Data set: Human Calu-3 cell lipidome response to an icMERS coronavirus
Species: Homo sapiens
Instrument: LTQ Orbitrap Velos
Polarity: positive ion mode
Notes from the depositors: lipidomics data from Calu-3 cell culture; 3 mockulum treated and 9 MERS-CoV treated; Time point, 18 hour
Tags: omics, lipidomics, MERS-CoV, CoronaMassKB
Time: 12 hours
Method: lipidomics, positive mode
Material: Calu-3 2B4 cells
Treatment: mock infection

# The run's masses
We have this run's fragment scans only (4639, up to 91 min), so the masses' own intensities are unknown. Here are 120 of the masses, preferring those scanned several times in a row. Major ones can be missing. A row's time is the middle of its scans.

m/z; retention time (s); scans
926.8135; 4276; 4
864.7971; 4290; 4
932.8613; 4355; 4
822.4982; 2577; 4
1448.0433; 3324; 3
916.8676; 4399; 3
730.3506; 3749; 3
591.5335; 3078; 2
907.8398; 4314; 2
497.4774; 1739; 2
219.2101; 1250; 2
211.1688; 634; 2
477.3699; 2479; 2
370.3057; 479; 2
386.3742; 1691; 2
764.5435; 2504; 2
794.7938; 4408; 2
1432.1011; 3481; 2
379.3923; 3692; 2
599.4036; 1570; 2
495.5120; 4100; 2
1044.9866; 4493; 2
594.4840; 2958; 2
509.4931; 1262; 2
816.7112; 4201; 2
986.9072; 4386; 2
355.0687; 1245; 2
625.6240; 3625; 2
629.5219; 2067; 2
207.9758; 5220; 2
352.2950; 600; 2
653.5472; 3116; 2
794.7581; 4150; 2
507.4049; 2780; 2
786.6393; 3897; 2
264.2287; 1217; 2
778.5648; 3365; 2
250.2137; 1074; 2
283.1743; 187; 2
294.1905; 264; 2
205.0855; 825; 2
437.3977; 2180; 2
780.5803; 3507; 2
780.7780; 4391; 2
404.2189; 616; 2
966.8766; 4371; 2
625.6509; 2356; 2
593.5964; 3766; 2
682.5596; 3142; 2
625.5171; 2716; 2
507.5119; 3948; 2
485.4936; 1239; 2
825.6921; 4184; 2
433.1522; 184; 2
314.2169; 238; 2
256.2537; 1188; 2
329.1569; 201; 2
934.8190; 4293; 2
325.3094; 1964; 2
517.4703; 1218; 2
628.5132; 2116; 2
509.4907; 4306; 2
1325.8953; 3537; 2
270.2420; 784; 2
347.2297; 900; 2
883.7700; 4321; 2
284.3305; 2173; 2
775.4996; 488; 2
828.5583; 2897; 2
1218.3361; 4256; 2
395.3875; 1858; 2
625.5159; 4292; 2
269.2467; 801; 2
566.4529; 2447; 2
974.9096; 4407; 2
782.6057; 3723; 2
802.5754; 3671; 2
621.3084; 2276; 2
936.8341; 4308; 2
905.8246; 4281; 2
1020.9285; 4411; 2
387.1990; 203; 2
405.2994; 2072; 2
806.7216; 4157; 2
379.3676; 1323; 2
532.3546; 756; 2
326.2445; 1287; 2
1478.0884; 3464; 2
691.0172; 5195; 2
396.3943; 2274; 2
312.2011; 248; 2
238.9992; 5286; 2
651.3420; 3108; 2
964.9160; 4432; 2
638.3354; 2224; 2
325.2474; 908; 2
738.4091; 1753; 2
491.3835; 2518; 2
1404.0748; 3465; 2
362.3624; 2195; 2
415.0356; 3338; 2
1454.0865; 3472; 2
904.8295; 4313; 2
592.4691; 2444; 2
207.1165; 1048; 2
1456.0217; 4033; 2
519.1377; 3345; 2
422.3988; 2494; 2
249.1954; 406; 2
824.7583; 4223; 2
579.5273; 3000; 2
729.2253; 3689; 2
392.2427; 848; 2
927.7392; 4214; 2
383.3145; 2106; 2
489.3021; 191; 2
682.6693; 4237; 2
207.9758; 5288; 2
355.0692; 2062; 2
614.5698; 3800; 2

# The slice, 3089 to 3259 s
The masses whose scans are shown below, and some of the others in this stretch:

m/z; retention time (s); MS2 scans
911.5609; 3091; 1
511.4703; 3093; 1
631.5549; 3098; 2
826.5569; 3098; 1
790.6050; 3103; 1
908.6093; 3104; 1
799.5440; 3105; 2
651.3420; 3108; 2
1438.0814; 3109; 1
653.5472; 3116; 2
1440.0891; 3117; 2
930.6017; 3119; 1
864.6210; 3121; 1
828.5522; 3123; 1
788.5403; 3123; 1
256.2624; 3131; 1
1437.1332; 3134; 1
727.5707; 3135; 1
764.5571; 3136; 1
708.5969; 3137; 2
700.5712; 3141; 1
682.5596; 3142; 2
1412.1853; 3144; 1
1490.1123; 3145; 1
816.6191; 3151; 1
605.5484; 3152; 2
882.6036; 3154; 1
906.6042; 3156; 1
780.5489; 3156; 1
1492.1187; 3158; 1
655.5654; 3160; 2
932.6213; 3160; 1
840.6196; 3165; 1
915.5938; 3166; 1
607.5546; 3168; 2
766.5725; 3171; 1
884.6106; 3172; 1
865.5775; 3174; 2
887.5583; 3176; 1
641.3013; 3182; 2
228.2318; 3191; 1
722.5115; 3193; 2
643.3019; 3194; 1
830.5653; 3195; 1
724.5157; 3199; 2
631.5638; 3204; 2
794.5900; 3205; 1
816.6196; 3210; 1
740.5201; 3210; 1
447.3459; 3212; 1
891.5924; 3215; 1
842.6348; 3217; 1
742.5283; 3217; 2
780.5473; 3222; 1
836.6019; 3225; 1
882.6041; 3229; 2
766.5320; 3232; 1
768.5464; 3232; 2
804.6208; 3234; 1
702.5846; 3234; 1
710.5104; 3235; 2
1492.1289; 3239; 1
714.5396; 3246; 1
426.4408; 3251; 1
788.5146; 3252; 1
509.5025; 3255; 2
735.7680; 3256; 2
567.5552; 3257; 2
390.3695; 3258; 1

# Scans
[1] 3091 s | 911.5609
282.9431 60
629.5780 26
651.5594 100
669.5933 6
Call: Ion C47H85NaO13P+, likely [M+Na]+ of C47H85O13P; structure open. A better scan would help confirm this.

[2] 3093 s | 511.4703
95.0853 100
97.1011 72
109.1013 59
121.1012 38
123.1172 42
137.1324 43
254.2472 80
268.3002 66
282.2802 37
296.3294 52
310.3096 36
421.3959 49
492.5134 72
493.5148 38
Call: Low-mass fragments fit 137.1324 C10H17+, 123.1172 C9H15+, 121.1012 C9H13+, 109.1013 C8H13+, 97.1011 C7H13+, 95.0853 C7H11+.

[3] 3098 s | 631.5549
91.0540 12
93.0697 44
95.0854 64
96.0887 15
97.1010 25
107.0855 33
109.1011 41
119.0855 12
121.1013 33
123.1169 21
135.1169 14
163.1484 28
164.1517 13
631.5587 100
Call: Tentative formulas, best first: C43H71N2O+ 0.25. Low-mass fragments fit 163.1484 C12H19+, 135.1169 C10H15+, 123.1169 C9H15+, 121.1013 C9H13+, 119.0855 C9H11+, 109.1011 C8H13+, 107.0855 C8H11+, 97.1010 C7H13+, 95.0854 C7H11+, 93.0697 C7H9+, 91.0540 C7H7+. Often a marker: 91.0540 (benzyl or tropylium); isomers are possible.

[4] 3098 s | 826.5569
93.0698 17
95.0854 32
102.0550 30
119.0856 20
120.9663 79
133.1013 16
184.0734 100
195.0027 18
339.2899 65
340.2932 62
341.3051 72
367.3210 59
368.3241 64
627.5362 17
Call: Ion C45H81NO10P+, likely [M+H]+ of C45H80NO10P; structure open.
Structure candidates for C45H80NO10P [M+H]+, most likely first:
  CCCCCC=CCC=CCC=CCC=CCCCC(=O)OC(COC(=O)CCCCCCCCCCCCCCCCC)COP(=O)(O)OCCNCC(=O)O: 0.14
  none of these: 0.86
Peaks:
  93.0698: C7H9+
  95.0854: C7H11+
  102.0550: C4H8NO2+
  119.0856: C9H11+
  133.1013: C10H13+
  184.0734: C5H15NO4P+
  339.2899: C21H39O3+
  341.3051: C21H41O3+
  367.3210: C23H43O3+
  627.5362: C41H71O4+

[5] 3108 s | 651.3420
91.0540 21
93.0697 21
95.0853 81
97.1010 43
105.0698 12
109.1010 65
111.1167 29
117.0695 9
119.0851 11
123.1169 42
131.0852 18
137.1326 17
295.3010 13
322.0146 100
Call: Low-mass fragments fit 137.1326 C10H17+, 131.0852 C10H11+, 123.1169 C9H15+, 119.0851 C9H11+, 117.0695 C9H9+, 111.1167 C8H15+, 109.1010 C8H13+, 105.0698 C8H9+, 97.1010 C7H13+, 95.0853 C7H11+, 93.0697 C7H9+, 91.0540 C7H7+. Often a marker: 91.0540 (benzyl or tropylium); isomers are possible.

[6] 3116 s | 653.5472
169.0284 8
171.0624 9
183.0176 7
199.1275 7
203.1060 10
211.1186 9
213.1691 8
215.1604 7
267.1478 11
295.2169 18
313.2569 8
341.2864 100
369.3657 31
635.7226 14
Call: Ion formula C43H73O4+; adduct and structure open. A better scan would help confirm this.

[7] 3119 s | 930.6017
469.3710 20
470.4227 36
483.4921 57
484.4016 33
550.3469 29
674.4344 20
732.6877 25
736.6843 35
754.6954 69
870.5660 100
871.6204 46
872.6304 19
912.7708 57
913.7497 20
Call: Tentative composition C49H89NO13P+. A better scan would help confirm this.

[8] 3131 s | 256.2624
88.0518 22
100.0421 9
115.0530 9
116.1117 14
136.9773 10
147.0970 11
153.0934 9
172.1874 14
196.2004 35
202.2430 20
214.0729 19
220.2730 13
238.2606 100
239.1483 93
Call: Tentative composition C16H34NO+. Some main peaks are unassigned, so the spectrum may be mixed.

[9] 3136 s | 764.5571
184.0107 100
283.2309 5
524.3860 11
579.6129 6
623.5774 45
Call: Tentative composition C44H79NO7P+. A better scan would help confirm this. Some main peaks are unassigned, so the spectrum may be mixed.

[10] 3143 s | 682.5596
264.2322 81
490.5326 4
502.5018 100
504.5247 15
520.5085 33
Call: Reads as inorganic or metal-containing ion.

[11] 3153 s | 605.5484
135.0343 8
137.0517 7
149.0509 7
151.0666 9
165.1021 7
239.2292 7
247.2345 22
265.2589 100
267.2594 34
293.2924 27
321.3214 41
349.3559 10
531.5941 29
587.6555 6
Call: Tentative composition C39H73O4+.

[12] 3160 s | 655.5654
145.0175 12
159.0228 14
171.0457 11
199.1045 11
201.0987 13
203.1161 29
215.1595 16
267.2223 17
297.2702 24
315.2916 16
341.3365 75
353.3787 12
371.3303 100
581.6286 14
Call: Ion formula C43H75O4+; adduct and structure open. A better scan would help confirm this.

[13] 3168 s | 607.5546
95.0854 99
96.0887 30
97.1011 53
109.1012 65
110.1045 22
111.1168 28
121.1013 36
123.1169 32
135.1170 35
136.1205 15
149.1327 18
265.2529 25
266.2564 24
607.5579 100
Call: Tentative formulas, best first: C41H71N2O+ 0.13. Low-mass fragments fit 149.1327 C11H17+, 135.1170 C10H15+, 123.1169 C9H15+, 121.1013 C9H13+, 111.1168 C8H15+, 109.1012 C8H13+, 97.1011 C7H13+, 95.0854 C7H11+.

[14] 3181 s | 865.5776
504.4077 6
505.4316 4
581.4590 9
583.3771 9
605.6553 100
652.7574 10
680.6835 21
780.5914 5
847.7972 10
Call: Tentative composition C45H86O13P+. Another ion of the same compound would help confirm this.

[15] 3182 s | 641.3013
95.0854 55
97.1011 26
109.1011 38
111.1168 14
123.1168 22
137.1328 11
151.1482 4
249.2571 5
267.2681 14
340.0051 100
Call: Low-mass fragments fit 137.1328 C10H17+, 123.1168 C9H15+, 111.1168 C8H15+, 109.1011 C8H13+, 97.1011 C7H13+, 95.0854 C7H11+.

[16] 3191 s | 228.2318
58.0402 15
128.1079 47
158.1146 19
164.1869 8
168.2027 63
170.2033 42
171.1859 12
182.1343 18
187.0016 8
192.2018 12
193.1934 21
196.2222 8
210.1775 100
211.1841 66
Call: Tentative composition C14H30NO+. Some main peaks are unassigned, so the spectrum may be mixed.

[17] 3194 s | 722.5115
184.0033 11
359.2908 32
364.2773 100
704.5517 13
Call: Ion formula C41H73NO7P+; adduct and structure open. Class: Glycerophospholipids. A better scan would help confirm this.

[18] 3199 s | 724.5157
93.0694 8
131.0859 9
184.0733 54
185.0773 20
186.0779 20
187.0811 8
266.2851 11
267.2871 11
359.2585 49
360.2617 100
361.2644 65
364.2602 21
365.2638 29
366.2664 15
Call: Tentative composition C41H73NO7P+. What was isolated is the M+2 isotope of that ion.

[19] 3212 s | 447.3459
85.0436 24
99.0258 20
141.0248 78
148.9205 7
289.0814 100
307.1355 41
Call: Tentative composition C28H47O4+. A better scan would help confirm this. Some main peaks are unassigned, so the spectrum may be mixed.

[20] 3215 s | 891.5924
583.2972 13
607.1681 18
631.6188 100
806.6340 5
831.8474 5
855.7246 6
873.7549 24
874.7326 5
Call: Tentative composition C47H88O13P+. Another ion of the same compound would help confirm this.
Peaks:
  631.6188: C46H79+

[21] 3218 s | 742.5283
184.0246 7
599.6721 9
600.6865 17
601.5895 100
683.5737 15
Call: Ion formula C41H75NO8P+; adduct and structure open. What was isolated is the M+2 isotope of that ion.

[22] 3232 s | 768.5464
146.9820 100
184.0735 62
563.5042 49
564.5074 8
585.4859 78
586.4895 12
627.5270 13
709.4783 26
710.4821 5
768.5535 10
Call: Tentative composition C41H80NNaO8P+.
Peaks:
  146.9820: C2H5NaO4P+
  563.5042: C36H67O4+
  585.4859: C36H66NaO4+
  709.4783: C38H71NaO8P+
  768.5535: precursor

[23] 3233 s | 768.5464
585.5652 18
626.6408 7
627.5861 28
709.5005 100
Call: Tentative composition C41H80NNaO8P+. Class: Glycerophospholipids. A better scan would help confirm this.
Peaks:
  627.5861: C39H80O3P+

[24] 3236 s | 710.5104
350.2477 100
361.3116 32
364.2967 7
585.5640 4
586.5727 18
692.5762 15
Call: Tentative composition C40H73NO7P+. A better scan would help confirm this.
Peaks:
  350.2477: C24H32NO+
  361.3116: C24H41O2+
  364.2967: C19H43NO3P+

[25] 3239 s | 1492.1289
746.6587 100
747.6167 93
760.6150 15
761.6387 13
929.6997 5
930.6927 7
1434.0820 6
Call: Tentative composition C82H161N2O16P2+. Another ion of the same compound would help confirm this. Some main peaks are unassigned, so the spectrum may be mixed.

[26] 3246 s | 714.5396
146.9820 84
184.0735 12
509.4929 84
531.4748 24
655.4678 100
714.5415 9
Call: Likely the lipid PC O-30:0 (C38H78NO7P, [M+Na]+).
Peaks:
  146.9820: C2H5NaO4P+
  509.4929: C33H65O3+
  531.4748: C33H64NaO3+
  655.4678: C35H69NaO7P+
  714.5415: precursor

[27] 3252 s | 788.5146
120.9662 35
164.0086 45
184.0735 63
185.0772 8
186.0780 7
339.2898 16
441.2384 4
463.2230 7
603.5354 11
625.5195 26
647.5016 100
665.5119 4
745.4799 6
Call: Tentative composition C43H76NNaO8P+. Class: Glycerophospholipids.
Peaks:
  164.0086: C2H8NNaO4P+
  339.2898: C21H39O3+
  441.2384: C21H39NaO6P+
  647.5016: C41H68NaO4+
  745.4799: C41H71NaO8P+

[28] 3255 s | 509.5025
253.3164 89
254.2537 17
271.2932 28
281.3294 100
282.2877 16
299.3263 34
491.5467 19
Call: Ion formula C32H65N2O2+; adduct and structure open. A better scan would help confirm this. Some main peaks are unassigned, so the spectrum may be mixed.

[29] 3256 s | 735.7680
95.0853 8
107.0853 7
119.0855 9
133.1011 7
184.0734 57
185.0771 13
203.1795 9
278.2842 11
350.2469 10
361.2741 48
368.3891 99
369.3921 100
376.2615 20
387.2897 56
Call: The ion at 368.3891 would be the monomer if this is a proton-bound dimer. Low-mass fragments fit 133.1011 C10H13+, 119.0855 C9H11+, 107.0853 C8H11+, 95.0853 C7H11+.

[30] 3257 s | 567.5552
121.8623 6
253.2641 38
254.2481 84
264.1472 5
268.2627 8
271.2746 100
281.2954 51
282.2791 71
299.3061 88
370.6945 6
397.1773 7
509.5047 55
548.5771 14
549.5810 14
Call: Reads as inorganic or metal-containing ion. A better scan would help confirm this.

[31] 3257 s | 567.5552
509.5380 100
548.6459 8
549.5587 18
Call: Reads as inorganic or metal-containing ion.

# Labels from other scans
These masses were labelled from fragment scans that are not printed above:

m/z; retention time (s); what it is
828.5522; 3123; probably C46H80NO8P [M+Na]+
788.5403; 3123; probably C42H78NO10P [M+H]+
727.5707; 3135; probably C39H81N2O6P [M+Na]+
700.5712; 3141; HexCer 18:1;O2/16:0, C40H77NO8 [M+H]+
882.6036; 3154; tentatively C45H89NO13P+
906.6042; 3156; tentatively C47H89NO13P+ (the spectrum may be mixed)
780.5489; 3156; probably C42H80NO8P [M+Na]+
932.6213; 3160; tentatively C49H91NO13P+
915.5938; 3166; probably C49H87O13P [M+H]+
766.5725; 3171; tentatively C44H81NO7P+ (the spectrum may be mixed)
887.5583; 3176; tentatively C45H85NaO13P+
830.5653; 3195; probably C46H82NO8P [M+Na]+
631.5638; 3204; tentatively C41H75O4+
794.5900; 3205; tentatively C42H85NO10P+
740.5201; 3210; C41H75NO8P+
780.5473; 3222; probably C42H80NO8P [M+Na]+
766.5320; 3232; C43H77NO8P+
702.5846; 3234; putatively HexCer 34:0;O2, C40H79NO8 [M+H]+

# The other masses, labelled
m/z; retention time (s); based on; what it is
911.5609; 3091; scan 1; probably C47H85O13P [M+Na]+
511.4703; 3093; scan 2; unknown
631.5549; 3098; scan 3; unknown
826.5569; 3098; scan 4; probably C45H80NO10P [M+H]+
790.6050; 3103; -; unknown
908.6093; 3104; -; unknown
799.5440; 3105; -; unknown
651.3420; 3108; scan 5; unknown
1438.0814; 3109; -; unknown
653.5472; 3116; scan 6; probably C43H73O4+
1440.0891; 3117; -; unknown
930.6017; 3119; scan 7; tentatively C49H89NO13P+
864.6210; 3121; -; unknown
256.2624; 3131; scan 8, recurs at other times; tentatively C16H34NO+ (the spectrum may be mixed) (perhaps background, or a peak's tail)
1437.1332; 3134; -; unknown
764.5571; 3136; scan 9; tentatively C44H79NO7P+ (the spectrum may be mixed)
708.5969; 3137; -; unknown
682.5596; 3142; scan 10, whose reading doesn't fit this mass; unknown
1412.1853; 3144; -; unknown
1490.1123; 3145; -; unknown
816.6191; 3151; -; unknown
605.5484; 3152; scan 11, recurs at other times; tentatively C39H73O4+ (perhaps background, or a peak's tail)
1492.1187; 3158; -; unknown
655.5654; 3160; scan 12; probably C43H75O4+
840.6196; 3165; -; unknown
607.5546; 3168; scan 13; unknown
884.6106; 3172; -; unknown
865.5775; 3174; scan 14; tentatively C45H86O13P+
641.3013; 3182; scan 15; unknown
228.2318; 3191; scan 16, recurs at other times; tentatively C14H30NO+ (the spectrum may be mixed) (perhaps background, or a peak's tail)
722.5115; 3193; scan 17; probably C41H73NO7P+
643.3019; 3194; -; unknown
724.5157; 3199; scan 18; perhaps an isotope peak of C41H73NO7P+
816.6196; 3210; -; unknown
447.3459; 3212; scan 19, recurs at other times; tentatively C28H47O4+ (the spectrum may be mixed) (perhaps background, or a peak's tail)
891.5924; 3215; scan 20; tentatively C47H88O13P+
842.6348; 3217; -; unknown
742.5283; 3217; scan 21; perhaps an isotope peak of C41H75NO8P+
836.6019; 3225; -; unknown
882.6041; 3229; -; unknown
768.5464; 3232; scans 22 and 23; tentatively C41H80NNaO8P+
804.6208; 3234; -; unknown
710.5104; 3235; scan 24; tentatively C40H73NO7P+
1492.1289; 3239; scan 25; tentatively C82H161N2O16P2+ (the spectrum may be mixed)
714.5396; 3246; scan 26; likely PC O-30:0, C38H78NO7P [M+Na]+
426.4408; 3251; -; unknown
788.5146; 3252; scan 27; tentatively C43H76NNaO8P+
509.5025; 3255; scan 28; probably C32H65N2O2+ (the spectrum may be mixed)
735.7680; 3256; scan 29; unknown
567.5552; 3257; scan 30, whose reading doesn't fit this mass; unknown
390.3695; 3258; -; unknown